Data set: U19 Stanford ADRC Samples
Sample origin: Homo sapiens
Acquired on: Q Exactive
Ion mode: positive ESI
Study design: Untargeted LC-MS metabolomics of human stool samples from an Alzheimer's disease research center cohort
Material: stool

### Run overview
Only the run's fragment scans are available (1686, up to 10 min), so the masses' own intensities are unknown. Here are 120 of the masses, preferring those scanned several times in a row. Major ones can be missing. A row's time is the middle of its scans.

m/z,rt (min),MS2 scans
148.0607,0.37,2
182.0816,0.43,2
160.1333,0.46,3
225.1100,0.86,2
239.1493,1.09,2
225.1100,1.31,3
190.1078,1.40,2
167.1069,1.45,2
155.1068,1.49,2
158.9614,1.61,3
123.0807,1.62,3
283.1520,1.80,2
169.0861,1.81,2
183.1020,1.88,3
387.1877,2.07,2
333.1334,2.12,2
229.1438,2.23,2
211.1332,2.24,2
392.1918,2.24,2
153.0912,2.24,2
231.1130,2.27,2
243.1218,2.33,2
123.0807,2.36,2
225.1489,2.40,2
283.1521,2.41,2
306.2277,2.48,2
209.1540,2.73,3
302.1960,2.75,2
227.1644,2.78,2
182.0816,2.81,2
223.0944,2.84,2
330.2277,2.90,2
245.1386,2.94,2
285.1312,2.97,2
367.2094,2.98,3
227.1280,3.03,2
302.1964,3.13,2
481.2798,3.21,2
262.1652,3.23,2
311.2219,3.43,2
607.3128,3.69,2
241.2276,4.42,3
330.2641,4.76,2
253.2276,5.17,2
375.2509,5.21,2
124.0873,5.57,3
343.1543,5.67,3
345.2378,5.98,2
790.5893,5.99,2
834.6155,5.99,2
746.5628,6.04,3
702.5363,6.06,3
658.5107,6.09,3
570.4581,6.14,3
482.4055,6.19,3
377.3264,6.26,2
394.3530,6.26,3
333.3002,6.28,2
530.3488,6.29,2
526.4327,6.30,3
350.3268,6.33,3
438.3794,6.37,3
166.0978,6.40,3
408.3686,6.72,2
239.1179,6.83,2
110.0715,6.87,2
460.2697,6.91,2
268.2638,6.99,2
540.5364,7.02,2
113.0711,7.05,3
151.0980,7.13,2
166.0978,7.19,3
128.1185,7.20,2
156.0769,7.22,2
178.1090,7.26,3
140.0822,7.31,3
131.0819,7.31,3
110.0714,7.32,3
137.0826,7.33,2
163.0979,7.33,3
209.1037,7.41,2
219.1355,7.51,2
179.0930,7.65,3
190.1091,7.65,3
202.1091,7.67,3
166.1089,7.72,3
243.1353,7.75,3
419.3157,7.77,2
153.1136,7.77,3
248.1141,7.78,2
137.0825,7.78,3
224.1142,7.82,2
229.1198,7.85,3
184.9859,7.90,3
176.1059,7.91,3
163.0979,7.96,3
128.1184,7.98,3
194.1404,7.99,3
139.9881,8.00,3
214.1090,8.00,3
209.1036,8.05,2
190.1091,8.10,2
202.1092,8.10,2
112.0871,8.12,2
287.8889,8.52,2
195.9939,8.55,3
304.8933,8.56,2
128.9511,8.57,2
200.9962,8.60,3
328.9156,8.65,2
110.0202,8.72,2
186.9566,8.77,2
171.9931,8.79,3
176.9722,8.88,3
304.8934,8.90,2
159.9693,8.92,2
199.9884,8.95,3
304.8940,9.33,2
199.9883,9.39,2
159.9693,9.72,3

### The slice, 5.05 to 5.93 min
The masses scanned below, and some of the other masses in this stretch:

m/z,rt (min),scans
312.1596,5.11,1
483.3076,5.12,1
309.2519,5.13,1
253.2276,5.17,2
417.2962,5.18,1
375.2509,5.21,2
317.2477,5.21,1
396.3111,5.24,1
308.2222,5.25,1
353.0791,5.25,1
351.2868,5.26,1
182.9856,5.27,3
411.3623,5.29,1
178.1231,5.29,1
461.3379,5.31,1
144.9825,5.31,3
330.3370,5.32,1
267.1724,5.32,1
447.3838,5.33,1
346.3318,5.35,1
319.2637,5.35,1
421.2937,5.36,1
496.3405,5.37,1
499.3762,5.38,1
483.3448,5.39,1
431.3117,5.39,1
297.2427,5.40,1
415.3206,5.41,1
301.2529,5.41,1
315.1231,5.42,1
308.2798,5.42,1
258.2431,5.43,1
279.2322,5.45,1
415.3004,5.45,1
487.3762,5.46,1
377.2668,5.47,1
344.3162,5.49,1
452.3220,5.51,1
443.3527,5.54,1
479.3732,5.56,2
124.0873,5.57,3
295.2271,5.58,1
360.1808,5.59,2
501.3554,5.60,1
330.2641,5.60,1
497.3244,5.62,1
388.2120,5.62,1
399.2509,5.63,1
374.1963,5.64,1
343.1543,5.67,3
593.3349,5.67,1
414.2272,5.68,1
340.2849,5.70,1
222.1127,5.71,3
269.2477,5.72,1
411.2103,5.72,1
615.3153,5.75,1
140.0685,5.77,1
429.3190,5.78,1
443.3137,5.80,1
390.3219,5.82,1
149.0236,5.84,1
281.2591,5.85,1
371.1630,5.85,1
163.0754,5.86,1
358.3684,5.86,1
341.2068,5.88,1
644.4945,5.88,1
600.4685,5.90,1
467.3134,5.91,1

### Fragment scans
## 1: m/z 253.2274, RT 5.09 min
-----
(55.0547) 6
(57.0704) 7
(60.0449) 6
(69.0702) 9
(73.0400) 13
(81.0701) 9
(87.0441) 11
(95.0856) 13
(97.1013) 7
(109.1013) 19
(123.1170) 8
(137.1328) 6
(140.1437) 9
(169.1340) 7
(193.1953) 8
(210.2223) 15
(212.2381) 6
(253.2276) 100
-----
Best ion formula, uncertain: C15H29N2O+. Estimated probability 0.88.
Assigned peaks:
55.0547 = C4H7+ loss of C11H22N2O
57.0704 = C4H9+ loss of C11H20N2O
60.0449 = C2H6NO+ loss of C13H23N
69.0702 = C5H9+ loss of C10H20N2O
73.0400 = C2H5N2O+ loss of C13H24
81.0701 = C6H9+ loss of C9H20N2O
95.0856 = C7H11+ loss of C8H18N2O
97.1013 = C7H13+ loss of C8H16N2O
109.1013 = C8H13+ loss of C7H16N2O
123.1170 = C9H15+ loss of C6H14N2O
137.1328 = C10H17+ loss of C5H12N2O
140.1437 = C9H18N+ loss of C6H11NO
169.1340 = C9H17N2O+ loss of C6H12
193.1953 = C14H25+ loss of CH4N2O
210.2223 = C14H28N+ loss of HNCO
253.2276 = C15H29N2O+ precursor

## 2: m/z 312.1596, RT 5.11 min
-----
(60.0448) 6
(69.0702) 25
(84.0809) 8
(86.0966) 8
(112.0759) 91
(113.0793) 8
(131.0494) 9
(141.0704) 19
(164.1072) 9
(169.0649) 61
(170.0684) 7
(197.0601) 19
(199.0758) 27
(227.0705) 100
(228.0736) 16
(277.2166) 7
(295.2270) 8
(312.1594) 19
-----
[M+H]+ of C19H21NO3, probably Piperettine, O=C(C=CC=CC=Cc1ccc2c(c1)OCO2)N1CCCCC1. Estimated probability 0.71. Likely class: Benzodioxoles.
Possible structures for C19H21NO3 [M+H]+ (probability):
0.71 Piperettine, O=C(C=CC=CC=Cc1ccc2c(c1)OCO2)N1CCCCC1
0.29 something else
Assigned peaks:
60.0448 = C2H6NO+
69.0702 = C5H9+
84.0809 = C5H10N+ tetrahydropyridinium (piperidine type)
86.0966 = C5H12N+
112.0759 = C6H10NO+
131.0494 = C9H7O+ loss of C10H15NO2
141.0704 = C11H9+ loss of C8H13NO3
164.1072 = C10H14NO+ loss of C9H8O2
169.0649 = C12H9O+ loss of C7H13NO2
197.0601 = C13H9O2+ loss of C6H13NO
199.0758 = C13H11O2+ loss of C6H11NO
227.0705 = C14H11O3+ loss of C5H11N
312.1594 = C19H22NO3+ precursor

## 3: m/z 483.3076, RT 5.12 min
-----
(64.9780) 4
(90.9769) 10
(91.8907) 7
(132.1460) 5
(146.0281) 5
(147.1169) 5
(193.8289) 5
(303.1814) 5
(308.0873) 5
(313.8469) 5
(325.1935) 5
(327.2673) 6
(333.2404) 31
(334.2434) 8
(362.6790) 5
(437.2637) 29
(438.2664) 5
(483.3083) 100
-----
Best ion formula, uncertain: C28H44NaO5+. This scan alone may not settle the call.

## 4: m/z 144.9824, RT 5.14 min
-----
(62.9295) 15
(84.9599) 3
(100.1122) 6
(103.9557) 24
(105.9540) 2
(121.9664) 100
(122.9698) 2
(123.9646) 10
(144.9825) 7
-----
Reads as inorganic or metal-containing ion. Estimated probability 0.80.

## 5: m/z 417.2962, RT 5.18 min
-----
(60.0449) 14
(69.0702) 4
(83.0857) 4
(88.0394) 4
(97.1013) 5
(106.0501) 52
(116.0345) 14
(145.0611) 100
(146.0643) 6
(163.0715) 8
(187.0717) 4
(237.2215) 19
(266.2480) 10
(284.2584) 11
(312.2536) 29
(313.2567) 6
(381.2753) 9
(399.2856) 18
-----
Ion C21H41N2O6+, likely [M+H]+ of C21H40N2O6; structure open. Estimated probability 1.00. Likely class: Carboxylic acids and derivatives.
Possible structures for C21H40N2O6 [M+H]+ (probability):
0.15 CCCCCCCCCCCCCC(O)CC(=O)NCC(=O)NC(CO)C(=O)O (in silico)
0.06 CC(C)CCCCCCCCCCC(O)CC(=O)NCC(=O)NC(CO)C(=O)O (in silico)
0.79 something else
Assigned peaks:
60.0449 = C2H6NO+
69.0702 = C5H9+
88.0394 = C3H6NO2+
97.1013 = C7H13+
106.0501 = C3H8NO3+
116.0345 = C4H6NO3+
145.0611 = C5H9N2O3+
163.0715 = C5H11N2O4+
237.2215 = C16H29O+ loss of C5H12N2O5
266.2480 = C17H32NO+ loss of C4H9NO5
284.2584 = C17H34NO2+ loss of C4H7NO4
312.2536 = C18H34NO3+ loss of C3H7NO3
381.2753 = C21H37N2O4+ loss of 2 H2O
399.2856 = C21H39N2O5+ loss of H2O

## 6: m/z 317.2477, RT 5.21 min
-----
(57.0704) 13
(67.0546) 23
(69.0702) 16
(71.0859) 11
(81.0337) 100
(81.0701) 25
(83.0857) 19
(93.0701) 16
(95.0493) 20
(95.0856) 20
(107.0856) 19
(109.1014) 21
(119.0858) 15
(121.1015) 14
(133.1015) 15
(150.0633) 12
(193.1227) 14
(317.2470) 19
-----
The ion is C21H33O2+. Estimated probability 0.99.
Assigned peaks:
57.0704 = C4H9+
67.0546 = C5H7+
69.0702 = C5H9+
71.0859 = C5H11+
81.0337 = C5H5O+
81.0701 = C6H9+
83.0857 = C6H11+
93.0701 = C7H9+
95.0493 = C6H7O+
95.0856 = C7H11+
107.0856 = C8H11+
109.1014 = C8H13+
119.0858 = C9H11+ loss of C12H22O2
121.1015 = C9H13+ loss of C12H20O2
133.1015 = C10H13+ loss of C11H20O2
193.1227 = C12H17O2+ loss of C9H16
317.2470 = C21H33O2+ precursor

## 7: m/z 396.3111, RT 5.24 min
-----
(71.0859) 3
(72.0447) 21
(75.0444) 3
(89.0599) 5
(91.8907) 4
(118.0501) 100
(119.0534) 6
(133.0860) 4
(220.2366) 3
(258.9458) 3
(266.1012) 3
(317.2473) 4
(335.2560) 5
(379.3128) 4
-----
Best ion formula, uncertain: C23H42NO4+. Estimated probability 0.57.
Assigned peaks:
72.0447 = C3H6NO+
118.0501 = C4H8NO3+
317.2473 = C21H33O2+

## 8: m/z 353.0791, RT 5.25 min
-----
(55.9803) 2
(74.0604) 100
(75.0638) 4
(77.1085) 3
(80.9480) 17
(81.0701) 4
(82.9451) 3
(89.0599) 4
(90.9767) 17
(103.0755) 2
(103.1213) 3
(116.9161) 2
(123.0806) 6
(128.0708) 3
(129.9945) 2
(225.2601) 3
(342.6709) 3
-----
Small ions: 123.0806 C8H11O+, 74.0604 C3H8NO+.

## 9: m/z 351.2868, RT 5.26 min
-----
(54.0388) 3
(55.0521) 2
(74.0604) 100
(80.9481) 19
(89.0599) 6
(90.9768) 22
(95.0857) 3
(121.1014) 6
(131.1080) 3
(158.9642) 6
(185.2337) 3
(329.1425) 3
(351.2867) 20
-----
Best ion formula, uncertain: C20H40NaO3+. This ion alone may not settle the call. Some main peaks are unassigned, so the spectrum may be mixed.

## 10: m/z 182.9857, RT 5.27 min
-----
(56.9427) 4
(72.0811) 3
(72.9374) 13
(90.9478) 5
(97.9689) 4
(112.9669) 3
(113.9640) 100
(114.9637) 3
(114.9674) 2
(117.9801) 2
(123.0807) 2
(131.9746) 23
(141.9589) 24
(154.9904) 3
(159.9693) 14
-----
Reads as inorganic or metal-containing ion. Estimated probability 0.80.

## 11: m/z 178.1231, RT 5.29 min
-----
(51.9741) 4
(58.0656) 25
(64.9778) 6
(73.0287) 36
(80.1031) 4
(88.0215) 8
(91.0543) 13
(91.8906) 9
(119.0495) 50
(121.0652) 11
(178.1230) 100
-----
The ion is C11H16NO+. Estimated probability 1.00.
Possible structures for C11H16NO [M]+ (probability):
0.26 trimethyl(phenacyl)azanium, C[N+](C)(C)CC(=O)c1ccccc1
0.20 (2-formylphenyl)methyl-trimethylazanium, C[N+](C)(C)Cc1ccccc1C=O
0.13 (3-formylphenyl)methyl-trimethylazanium, C[N+](C)(C)Cc1cccc(C=O)c1
0.12 [(E)-2-(4-hydroxyphenyl)ethenyl]-trimethylazanium, C[N+](C)(C)C=Cc1ccc(O)cc1
0.05 (4-formylphenyl)methyl-trimethylazanium, C[N+](C)(C)Cc1ccc(C=O)cc1
0.24 something else
Assigned peaks:
58.0656 = C3H8N+ loss of C8H8O
91.0543 = C7H7+ loss of C4H9NO
119.0495 = C8H7O+ loss of C3H9N
121.0652 = C8H9O+ loss of C3H7N
178.1230 = C11H16NO+ precursor

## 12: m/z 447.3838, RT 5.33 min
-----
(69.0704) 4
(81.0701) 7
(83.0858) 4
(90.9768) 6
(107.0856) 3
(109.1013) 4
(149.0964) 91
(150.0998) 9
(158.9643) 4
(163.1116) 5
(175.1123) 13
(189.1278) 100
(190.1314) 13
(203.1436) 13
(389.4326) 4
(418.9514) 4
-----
The ion is C29H51O3+. Estimated probability 0.97. Likely class: Prenol lipids.
Assigned peaks:
81.0701 = C6H9+
83.0858 = C6H11+
149.0964 = C10H13O+
163.1116 = C11H15O+
175.1123 = C12H15O+
189.1278 = C13H17O+
203.1436 = C14H19O+

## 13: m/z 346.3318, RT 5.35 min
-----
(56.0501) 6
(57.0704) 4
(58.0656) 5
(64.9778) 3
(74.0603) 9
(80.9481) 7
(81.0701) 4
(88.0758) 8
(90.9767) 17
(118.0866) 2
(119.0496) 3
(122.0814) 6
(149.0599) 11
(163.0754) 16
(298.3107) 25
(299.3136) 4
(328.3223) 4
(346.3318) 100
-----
Ion C20H44NO3+, likely [M+H]+ of C20H43NO3; structure open. Estimated probability 0.84.
Possible structures for C20H43NO3 [M+H]+ (probability):
0.43 N,N-bis(2-hydroxyethyl)hexadecan-1-amine oxide, CCCCCCCCCCCCCCCC[N+]([O-])(CCO)CCO
0.57 something else
Assigned peaks:
56.0501 = C3H6N+
57.0704 = C4H9+
58.0656 = C3H8N+
74.0603 = C3H8NO+
81.0701 = C6H9+
88.0758 = C4H10NO+
118.0866 = C5H12NO2+
122.0814 = C4H12NO3+
298.3107 = C19H40NO+ loss of CH4O2
328.3223 = C20H42NO2+ loss of H2O
346.3318 = C20H44NO3+ precursor

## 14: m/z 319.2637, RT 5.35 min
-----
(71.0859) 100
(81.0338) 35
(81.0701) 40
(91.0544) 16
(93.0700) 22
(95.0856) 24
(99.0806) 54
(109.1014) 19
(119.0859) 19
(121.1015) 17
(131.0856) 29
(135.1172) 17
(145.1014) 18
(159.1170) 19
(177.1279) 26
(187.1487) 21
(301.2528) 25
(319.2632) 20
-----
The ion is C21H35O2+. Estimated probability 0.99.
Assigned peaks:
71.0859 = C5H11+
81.0338 = C5H5O+
81.0701 = C6H9+
91.0544 = C7H7+
93.0700 = C7H9+
95.0856 = C7H11+
99.0806 = C6H11O+
109.1014 = C8H13+
119.0859 = C9H11+
121.1015 = C9H13+ loss of C12H22O2
131.0856 = C10H11+ loss of C11H24O2
135.1172 = C10H15+ loss of C11H20O2
145.1014 = C11H13+ loss of C10H22O2
159.1170 = C12H15+ loss of C9H20O2
177.1279 = C12H17O+ loss of C9H18O
187.1487 = C14H19+ loss of C7H16O2
301.2528 = C21H33O+ loss of H2O
319.2632 = C21H35O2+ precursor

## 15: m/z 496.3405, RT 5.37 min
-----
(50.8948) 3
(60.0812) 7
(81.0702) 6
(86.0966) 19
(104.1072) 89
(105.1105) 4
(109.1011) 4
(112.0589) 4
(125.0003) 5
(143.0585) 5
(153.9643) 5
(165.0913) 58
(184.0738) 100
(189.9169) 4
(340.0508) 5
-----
Level 3: LPC 16:0 | C24H50NO7P | [M+H]+. The spectrum gives chain length, not branching or attachment site.
Assigned peaks:
60.0812 = C3H10N+
81.0702 = C6H9+
86.0966 = C5H12N+
104.1072 = C5H14NO+
109.1011 = C8H13+
125.0003 = C2H6O4P+
165.0913 = C10H13O2+
184.0738 = C5H15NO4P+

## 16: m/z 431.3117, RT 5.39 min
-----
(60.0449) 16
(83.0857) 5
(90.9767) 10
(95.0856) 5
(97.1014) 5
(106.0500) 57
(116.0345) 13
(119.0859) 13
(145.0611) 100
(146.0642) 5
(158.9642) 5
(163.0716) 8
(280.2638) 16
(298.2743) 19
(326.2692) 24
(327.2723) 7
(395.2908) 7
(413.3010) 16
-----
Ion C22H43N2O6+, likely [M+H]+ of C22H42N2O6; structure open. Estimated probability 0.99. Likely class: Carboxylic acids and derivatives.
Assigned peaks:
60.0449 = C2H6NO+
83.0857 = C6H11+
95.0856 = C7H11+
97.1014 = C7H13+
106.0500 = C3H8NO3+
116.0345 = C4H6NO3+
119.0859 = C9H11+
145.0611 = C5H9N2O3+
163.0716 = C5H11N2O4+
280.2638 = C18H34NO+ loss of C4H9NO5
298.2743 = C18H36NO2+ loss of C4H7NO4
326.2692 = C19H36NO3+ loss of C3H7NO3
395.2908 = C22H39N2O4+ loss of 2 H2O
413.3010 = C22H41N2O5+ loss of H2O

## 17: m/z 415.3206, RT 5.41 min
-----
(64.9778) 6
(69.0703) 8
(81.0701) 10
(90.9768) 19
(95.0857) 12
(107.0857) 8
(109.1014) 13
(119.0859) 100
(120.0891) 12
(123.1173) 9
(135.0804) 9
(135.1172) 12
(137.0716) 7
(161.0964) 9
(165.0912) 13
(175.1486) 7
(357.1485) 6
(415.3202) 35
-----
The ion is C27H43O3+. Estimated probability 0.95.
Assigned peaks:
69.0703 = C5H9+
81.0701 = C6H9+
95.0857 = C7H11+
107.0857 = C8H11+
109.1014 = C8H13+
119.0859 = C9H11+
123.1173 = C9H15+
135.0804 = C9H11O+
135.1172 = C10H15+
161.0964 = C11H13O+
165.0912 = C10H13O2+
175.1486 = C13H19+
415.3202 = C27H43O3+ precursor

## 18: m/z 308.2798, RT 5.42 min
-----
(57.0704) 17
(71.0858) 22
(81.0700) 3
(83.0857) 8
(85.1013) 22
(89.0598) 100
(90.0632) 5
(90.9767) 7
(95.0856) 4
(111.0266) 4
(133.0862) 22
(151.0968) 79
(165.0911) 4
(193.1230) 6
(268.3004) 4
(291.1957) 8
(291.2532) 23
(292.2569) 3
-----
Ion C16H38NO4+, likely [M+NH4]+ of C16H34O4; structure open. Estimated probability 0.96. Likely class: Organooxygen compounds.
Possible structures for C16H34O4 [M+NH4]+ (probability):
0.49 2-[2-(2-decoxyethoxy)ethoxy]ethanol, CCCCCCCCCCOCCOCCOCCO
0.14 2-[2-[2-(8-methylnonoxy)ethoxy]ethoxy]ethanol, CC(C)CCCCCCCOCCOCCOCCO
0.06 2-[2-[2-(3-methylnonoxy)ethoxy]ethoxy]ethanol, CCCCCCC(C)CCOCCOCCOCCO
0.04 2-[2-[2-(7-methylnonoxy)ethoxy]ethoxy]ethanol, CCC(C)CCCCCCOCCOCCOCCO
0.27 something else
Assigned peaks:
57.0704 = C4H9+
71.0858 = C5H11+
83.0857 = C6H11+
85.1013 = C6H13+
95.0856 = C7H11+
151.0968 = C6H15O4+ loss of C10H23N
291.2532 = C16H35O4+ loss of NH3

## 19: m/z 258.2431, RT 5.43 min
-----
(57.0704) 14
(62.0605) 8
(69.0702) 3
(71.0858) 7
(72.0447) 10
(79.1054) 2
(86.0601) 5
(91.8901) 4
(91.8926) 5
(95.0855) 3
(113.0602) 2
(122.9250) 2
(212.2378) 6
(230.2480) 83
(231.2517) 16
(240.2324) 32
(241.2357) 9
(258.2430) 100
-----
Ion C15H32NO2+, likely [M+H]+ of C15H31NO2; structure open. Estimated probability 0.92. Likely class: Carboxylic acids and derivatives.
Possible structures for C15H31NO2 [M+H]+ (probability):
0.20 CCCCCCCCCCCCN(C=O)CCO (in silico)
0.80 something else
Assigned peaks:
57.0704 = C4H9+
62.0605 = C2H8NO+ loss of C13H24O
71.0858 = C5H11+ loss of C10H21NO2
72.0447 = C3H6NO+ loss of C12H26O
86.0601 = C4H8NO+ loss of C11H24O
212.2378 = C14H30N+ loss of CH2O2
230.2480 = C14H32NO+ loss of CO
240.2324 = C15H30NO+ loss of H2O
258.2430 = C15H32NO2+ precursor

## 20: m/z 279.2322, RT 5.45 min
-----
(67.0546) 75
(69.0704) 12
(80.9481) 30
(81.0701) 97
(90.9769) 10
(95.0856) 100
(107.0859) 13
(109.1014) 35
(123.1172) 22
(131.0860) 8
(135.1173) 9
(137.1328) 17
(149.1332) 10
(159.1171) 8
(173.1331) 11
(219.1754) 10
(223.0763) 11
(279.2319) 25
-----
The ion is C18H31O2+. Estimated probability 1.00. Likely class: Fatty Acyls.
Assigned peaks:
67.0546 = C5H7+
69.0704 = C5H9+
81.0701 = C6H9+ loss of C12H22O2
95.0856 = C7H11+ loss of C11H20O2
107.0859 = C8H11+ loss of C10H20O2
109.1014 = C8H13+ loss of C10H18O2
123.1172 = C9H15+ loss of C9H16O2
131.0860 = C10H11+
135.1173 = C10H15+ loss of C8H16O2
137.1328 = C10H17+ loss of C8H14O2
149.1332 = C11H17+ loss of C7H14O2
219.1754 = C15H23O+ loss of C3H8O
279.2319 = C18H31O2+ precursor

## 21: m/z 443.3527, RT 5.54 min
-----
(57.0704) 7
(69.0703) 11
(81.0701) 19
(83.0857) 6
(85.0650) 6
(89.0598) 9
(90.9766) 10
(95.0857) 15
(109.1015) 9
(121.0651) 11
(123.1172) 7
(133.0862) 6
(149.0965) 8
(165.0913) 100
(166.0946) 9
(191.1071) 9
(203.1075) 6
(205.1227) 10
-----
The ion is C29H47O3+. Estimated probability 1.00. Likely class: Prenol lipids.
Possible structures (probability):
0.17 13'-carboxy-alpha-tocopherol, Cc1c(C)c2c(c(C)c1O)CCC(C)(CCCC(C)CCCC(C)CCCC(C)C(=O)O)O2 as [M+H-H2O]+
0.06 CC(C)=CCCC(C)=CCCC(C)=CCCC(C)(O)CCc1c(C)c(O)c(C)c(C)c1O as [M+H]+
0.04 CC(C=O)=CCCC(C)CCCC(C)CCCC1(C)CCc2c(C)c(O)c(C)c(C)c2O1 as [M+H]+ (in silico)
0.73 something else
Assigned peaks:
57.0704 = C4H9+
69.0703 = C5H9+
81.0701 = C6H9+
83.0857 = C6H11+
85.0650 = C5H9O+
95.0857 = C7H11+
109.1015 = C8H13+
121.0651 = C8H9O+
123.1172 = C9H15+
149.0965 = C10H13O+
165.0913 = C10H13O2+
191.1071 = C12H15O2+
203.1075 = C13H15O2+
205.1227 = C13H17O2+

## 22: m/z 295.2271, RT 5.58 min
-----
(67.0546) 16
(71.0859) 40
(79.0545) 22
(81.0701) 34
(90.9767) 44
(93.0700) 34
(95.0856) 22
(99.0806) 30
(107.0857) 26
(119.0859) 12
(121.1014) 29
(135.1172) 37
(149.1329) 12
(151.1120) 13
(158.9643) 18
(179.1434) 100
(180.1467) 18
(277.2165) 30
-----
Ion C18H31O3+, likely [M+H]+ of C18H30O3; structure open. Estimated probability 0.81.
Assigned peaks:
67.0546 = C5H7+
71.0859 = C5H11+
79.0545 = C6H7+
81.0701 = C6H9+
93.0700 = C7H9+
95.0856 = C7H11+
99.0806 = C6H11O+ loss of C12H20O2
107.0857 = C8H11+ loss of C10H20O3
119.0859 = C9H11+ loss of C9H20O3
121.1014 = C9H13+ loss of C9H18O3
135.1172 = C10H15+ loss of C8H16O3
149.1329 = C11H17+ loss of C7H14O3
151.1120 = C10H15O+ loss of C8H16O2
179.1434 = C12H19O+ loss of C6H12O2
277.2165 = C18H29O2+ loss of H2O

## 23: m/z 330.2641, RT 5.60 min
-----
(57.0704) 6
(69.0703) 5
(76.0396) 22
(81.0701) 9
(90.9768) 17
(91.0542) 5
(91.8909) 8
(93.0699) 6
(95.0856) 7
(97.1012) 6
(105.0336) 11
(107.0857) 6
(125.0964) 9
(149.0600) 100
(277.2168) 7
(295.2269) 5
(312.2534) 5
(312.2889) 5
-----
The ion is C18H36NO4+. Estimated probability 0.99.
Assigned peaks:
57.0704 = C4H9+
69.0703 = C5H9+
76.0396 = C2H6NO2+
81.0701 = C6H9+
91.0542 = C7H7+
93.0699 = C7H9+
95.0856 = C7H11+
97.1012 = C7H13+
105.0336 = C7H5O+
107.0857 = C8H11+
125.0964 = C8H13O+
149.0600 = C9H9O2+
277.2168 = C18H29O2+ loss of 2 H2O + NH3
295.2269 = C18H31O3+ loss of H2O + NH3
312.2534 = C18H34NO3+ loss of H2O

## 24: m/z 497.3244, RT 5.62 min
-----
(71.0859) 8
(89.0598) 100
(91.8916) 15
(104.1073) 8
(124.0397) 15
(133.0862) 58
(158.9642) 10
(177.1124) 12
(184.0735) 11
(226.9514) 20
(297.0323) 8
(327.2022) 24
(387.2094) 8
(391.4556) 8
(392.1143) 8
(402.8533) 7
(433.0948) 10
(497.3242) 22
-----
The ion is C29H46NaO5+. This ion alone may not settle the call. Estimated probability 0.93.
Assigned peaks:
71.0859 = C5H11+
497.3242 = C29H46NaO5+ precursor

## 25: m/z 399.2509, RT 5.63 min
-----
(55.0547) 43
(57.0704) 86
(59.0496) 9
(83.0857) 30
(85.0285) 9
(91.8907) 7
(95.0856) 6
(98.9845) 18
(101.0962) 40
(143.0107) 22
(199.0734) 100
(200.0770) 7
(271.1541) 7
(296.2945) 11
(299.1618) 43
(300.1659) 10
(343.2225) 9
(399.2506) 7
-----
The ion is C18H40O7P+. Estimated probability 1.00. Likely class: Organic phosphoric acids and derivatives.
Assigned peaks:
55.0547 = C4H7+
57.0704 = C4H9+
59.0496 = C3H7O+
83.0857 = C6H11+
85.0285 = C4H5O2+
95.0856 = C7H11+
98.9845 = H4O4P+
101.0962 = C6H13O+
143.0107 = C2H8O5P+
199.0734 = C6H16O5P+
299.1618 = C12H28O6P+ loss of C6H12O
399.2506 = C18H40O7P+ precursor

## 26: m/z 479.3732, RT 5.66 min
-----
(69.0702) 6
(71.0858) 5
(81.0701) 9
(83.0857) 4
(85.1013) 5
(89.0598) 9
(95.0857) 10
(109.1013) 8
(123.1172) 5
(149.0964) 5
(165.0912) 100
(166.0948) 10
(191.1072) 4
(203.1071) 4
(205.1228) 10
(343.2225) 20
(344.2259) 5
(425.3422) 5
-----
Ion C29H51O5+, likely [M+H]+ of C29H50O5; structure open. Estimated probability 0.97. Likely class: Prenol lipids.
Possible structures for C29H50O5 [M+H]+ (probability):
0.28 Cc1c(C)c2c(c(C)c1O)CCC(C)(CCCC(C)CCCC(C)(O)CCC(O)C(C)(C)O)O2
0.08 Cc1c(C)c2c(c(C)c1O)CCC(C)(CCCC(CO)CCCC(CO)CCCC(C)CO)O2
0.07 CCC(O)C(O)CCC(C)(O)CCCC(C)CCCC1(C)CCc2c(C)c(O)c(C)c(C)c2O1
0.57 something else
Assigned peaks:
69.0702 = C5H9+
71.0858 = C5H11+
81.0701 = C6H9+
85.1013 = C6H13+
95.0857 = C7H11+
109.1013 = C8H13+
123.1172 = C9H15+
149.0964 = C10H13O+
165.0912 = C10H13O2+
191.1072 = C12H15O2+
205.1228 = C13H17O2+
425.3422 = C29H45O2+ loss of 3 H2O

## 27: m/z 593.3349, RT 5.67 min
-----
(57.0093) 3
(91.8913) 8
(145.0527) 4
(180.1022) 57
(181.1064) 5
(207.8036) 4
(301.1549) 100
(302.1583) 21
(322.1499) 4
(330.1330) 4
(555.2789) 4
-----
Ion C33H45N4O6+, likely [M+H]+ of C33H44N4O6; structure open. Estimated probability 0.98. Likely class: Tetrapyrroles and derivatives.
Possible structures for C33H44N4O6 [M+H]+ (probability):
0.45 Urobilinogen, CCC1=C(C)C(Cc2[nH]c(Cc3[nH]c(CC4NC(=O)C(C)=C4CC)c(C)c3CCC(=O)O)c(CCC(=O)O)c2C)NC1=O
0.55 something else
Assigned peaks:
180.1022 = C10H14NO2+
301.1549 = C17H21N2O3+

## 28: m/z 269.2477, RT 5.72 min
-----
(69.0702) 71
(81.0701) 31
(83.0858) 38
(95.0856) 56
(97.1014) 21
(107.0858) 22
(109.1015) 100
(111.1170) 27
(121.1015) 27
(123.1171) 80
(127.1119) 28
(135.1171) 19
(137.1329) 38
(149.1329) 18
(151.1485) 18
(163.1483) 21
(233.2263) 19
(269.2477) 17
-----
Ion C17H33O2+, likely [M+H]+ of C17H32O2; structure open. Estimated probability 0.85.
Possible structures for C17H32O2 [M+H]+ (probability):
0.16 CC(O)CC1C(C)(O)CCC2C(C)(C)CCCC21C
0.84 something else
Assigned peaks:
69.0702 = C5H9+
81.0701 = C6H9+ loss of C11H24O2
83.0858 = C6H11+ loss of C11H22O2
95.0856 = C7H11+ loss of C10H22O2
97.1014 = C7H13+ loss of C10H20O2
107.0858 = C8H11+
109.1015 = C8H13+ loss of C9H20O2
111.1170 = C8H15+ loss of C9H18O2
121.1015 = C9H13+
123.1171 = C9H15+ loss of C8H18O2
127.1119 = C8H15O+ loss of C9H18O
135.1171 = C10H15+
137.1329 = C10H17+ loss of C7H16O2
151.1485 = C11H19+ loss of C6H14O2
233.2263 = C17H29+ loss of 2 H2O
269.2477 = C17H33O2+ precursor

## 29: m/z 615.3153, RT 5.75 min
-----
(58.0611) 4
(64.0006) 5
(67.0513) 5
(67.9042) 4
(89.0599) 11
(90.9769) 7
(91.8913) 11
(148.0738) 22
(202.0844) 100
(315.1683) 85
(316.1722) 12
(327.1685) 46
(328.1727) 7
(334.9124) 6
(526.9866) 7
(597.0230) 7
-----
Appears at about the same time as scan 27, and the two masses fit one molecule, C33H44N4O6, as [M+H]+ there and [M+Na]+ here. The ion is then C33H44N4NaO6+.
Possible structures for C33H44N4O6 [M+Na]+ (probability):
0.14 C=CC1=C(C)C(Cc2[nH]c(CC3=C(CCC(=O)O)C(C)C(=CC4NC(=O)C(C)C4CC)N3)c(CCC(=O)O)c2C)NC1=O
0.86 something else
Assigned peaks:
148.0738 = C7H11NNaO+
202.0844 = C10H13NNaO2+
315.1683 = C16H24N2NaO3+
327.1685 = C17H24N2NaO3+

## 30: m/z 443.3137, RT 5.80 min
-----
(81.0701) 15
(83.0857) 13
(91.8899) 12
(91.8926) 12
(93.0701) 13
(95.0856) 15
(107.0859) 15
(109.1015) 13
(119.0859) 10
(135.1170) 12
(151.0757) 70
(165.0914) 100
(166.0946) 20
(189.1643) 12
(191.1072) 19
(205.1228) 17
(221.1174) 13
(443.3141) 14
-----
The ion is C28H43O4+. Estimated probability 0.99. Likely class: Prenol lipids.
Assigned peaks:
81.0701 = C6H9+
83.0857 = C6H11+
93.0701 = C7H9+
95.0856 = C7H11+
107.0859 = C8H11+
109.1015 = C8H13+
119.0859 = C9H11+
135.1170 = C10H15+
151.0757 = C9H11O2+
165.0914 = C10H13O2+
189.1643 = C14H21+
191.1072 = C12H15O2+
205.1228 = C13H17O2+
221.1174 = C13H17O3+
443.3141 = C28H43O4+ precursor

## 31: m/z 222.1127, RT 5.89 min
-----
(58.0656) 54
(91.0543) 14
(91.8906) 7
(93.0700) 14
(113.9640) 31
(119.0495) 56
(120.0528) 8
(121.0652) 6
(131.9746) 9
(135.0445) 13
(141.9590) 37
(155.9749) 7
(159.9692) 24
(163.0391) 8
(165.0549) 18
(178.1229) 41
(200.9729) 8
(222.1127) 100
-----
Best ion formula, uncertain: C12H16NO3+. Estimated probability 0.85.
Assigned peaks:
58.0656 = C3H8N+ loss of C9H8O3
91.0543 = C7H7+ loss of C5H9NO3
93.0700 = C7H9+ loss of C5H7NO3
119.0495 = C8H7O+ loss of C4H9NO2
121.0652 = C8H9O+ loss of C4H7NO2
135.0445 = C8H7O2+ loss of C4H9NO
163.0391 = C9H7O3+ loss of C3H9N
165.0549 = C9H9O3+ loss of C3H7N
178.1229 = C11H16NO+ loss of CO2
222.1127 = C12H16NO3+ precursor

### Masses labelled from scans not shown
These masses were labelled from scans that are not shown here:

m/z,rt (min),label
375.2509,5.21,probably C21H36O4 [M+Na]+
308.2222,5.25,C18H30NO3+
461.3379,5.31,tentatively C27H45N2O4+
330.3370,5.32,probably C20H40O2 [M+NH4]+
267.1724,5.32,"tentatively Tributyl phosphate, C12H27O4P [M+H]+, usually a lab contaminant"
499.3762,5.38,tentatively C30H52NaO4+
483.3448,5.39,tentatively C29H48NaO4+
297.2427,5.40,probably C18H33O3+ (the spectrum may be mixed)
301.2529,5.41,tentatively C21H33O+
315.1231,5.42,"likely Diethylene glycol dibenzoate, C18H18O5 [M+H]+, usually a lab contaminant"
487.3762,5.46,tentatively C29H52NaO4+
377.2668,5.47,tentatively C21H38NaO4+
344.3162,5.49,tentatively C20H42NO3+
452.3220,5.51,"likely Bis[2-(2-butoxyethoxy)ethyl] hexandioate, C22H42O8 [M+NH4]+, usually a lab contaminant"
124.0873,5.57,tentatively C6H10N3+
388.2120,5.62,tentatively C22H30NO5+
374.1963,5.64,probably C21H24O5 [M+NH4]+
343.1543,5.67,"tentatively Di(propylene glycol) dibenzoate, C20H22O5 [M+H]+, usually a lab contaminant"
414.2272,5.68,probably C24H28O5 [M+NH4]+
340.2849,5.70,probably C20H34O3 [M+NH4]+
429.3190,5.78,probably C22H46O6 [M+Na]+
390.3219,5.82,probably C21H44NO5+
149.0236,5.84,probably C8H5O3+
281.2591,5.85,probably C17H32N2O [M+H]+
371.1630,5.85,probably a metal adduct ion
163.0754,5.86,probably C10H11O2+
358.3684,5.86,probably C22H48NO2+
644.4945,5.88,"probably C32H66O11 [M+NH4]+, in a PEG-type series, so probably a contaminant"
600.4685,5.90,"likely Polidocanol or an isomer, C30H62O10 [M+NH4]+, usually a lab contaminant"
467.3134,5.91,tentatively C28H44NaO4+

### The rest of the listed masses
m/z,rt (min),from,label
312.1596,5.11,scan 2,"likely Piperettine, C19H21NO3 [M+H]+"
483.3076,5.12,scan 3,tentatively C28H44NaO5+
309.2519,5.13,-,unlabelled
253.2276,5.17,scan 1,tentatively C15H29N2O+
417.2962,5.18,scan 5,probably C21H40N2O6 [M+H]+
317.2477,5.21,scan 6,C21H33O2+
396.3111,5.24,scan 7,tentatively C23H42NO4+
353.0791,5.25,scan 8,unlabelled
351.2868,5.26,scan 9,tentatively C20H40NaO3+ (the spectrum may be mixed)
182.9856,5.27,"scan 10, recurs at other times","probably an inorganic or metal-containing ion (perhaps background, or a peak's tail)"
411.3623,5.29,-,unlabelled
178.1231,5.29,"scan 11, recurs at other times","C11H16NO+ (perhaps background, or a peak's tail)"
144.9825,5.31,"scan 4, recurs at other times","probably an inorganic or metal-containing ion (perhaps background, or a peak's tail)"
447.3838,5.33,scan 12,C29H51O3+
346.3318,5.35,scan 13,probably C20H43NO3 [M+H]+
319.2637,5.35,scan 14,C21H35O2+
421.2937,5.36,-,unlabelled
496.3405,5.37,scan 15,"LPC 16:0, C24H50NO7P [M+H]+"
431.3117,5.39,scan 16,probably C22H42N2O6 [M+H]+
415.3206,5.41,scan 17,C27H43O3+
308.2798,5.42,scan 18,probably C16H34O4 [M+NH4]+
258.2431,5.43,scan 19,probably C15H31NO2 [M+H]+
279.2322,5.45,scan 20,C18H31O2+
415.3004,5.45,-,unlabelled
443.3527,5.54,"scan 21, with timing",probably [M+H-2H2O]+ of the molecule that gives 479.3732 (C29H50O5)
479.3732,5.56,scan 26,probably C29H50O5 [M+H]+
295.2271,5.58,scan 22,probably C18H30O3 [M+H]+
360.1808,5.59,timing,"probably [M+NH4]+ of the molecule that gives 343.1543 (tentatively Di(propylene glycol) dibenzoate), usually a lab contaminant"
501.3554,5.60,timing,probably [M+Na]+ of the molecule that gives 479.3732 (C29H50O5)
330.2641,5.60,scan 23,C18H36NO4+
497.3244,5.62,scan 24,probably C29H46NaO5+
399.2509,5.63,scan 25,C18H40O7P+
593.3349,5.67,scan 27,probably C33H44N4O6 [M+H]+
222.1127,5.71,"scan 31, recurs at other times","tentatively C12H16NO3+ (perhaps background, or a peak's tail)"
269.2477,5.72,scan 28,probably C17H32O2 [M+H]+
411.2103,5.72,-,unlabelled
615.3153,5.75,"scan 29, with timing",probably [M+Na]+ of the molecule that gives 593.3349 (C33H44N4O6)
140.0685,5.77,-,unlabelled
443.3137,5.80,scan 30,C28H43O4+
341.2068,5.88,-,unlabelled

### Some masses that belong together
- At 5.56 min, 3 masses probably come from one molecule, C29H50O5: 479.3732 [M+H]+, 501.3554 [M+Na]+ and 443.3527 [M+H-2H2O]+.
- At 5.67 min, 2 masses probably come from one molecule, tentatively Di(propylene glycol) dibenzoate (C20H22O5), usually a lab contaminant: 343.1543 [M+H]+ and 360.1808 [M+NH4]+.
- At 5.67 min, 2 masses probably come from one molecule, C33H44N4O6: 593.3349 [M+H]+ and 615.3153 [M+Na]+.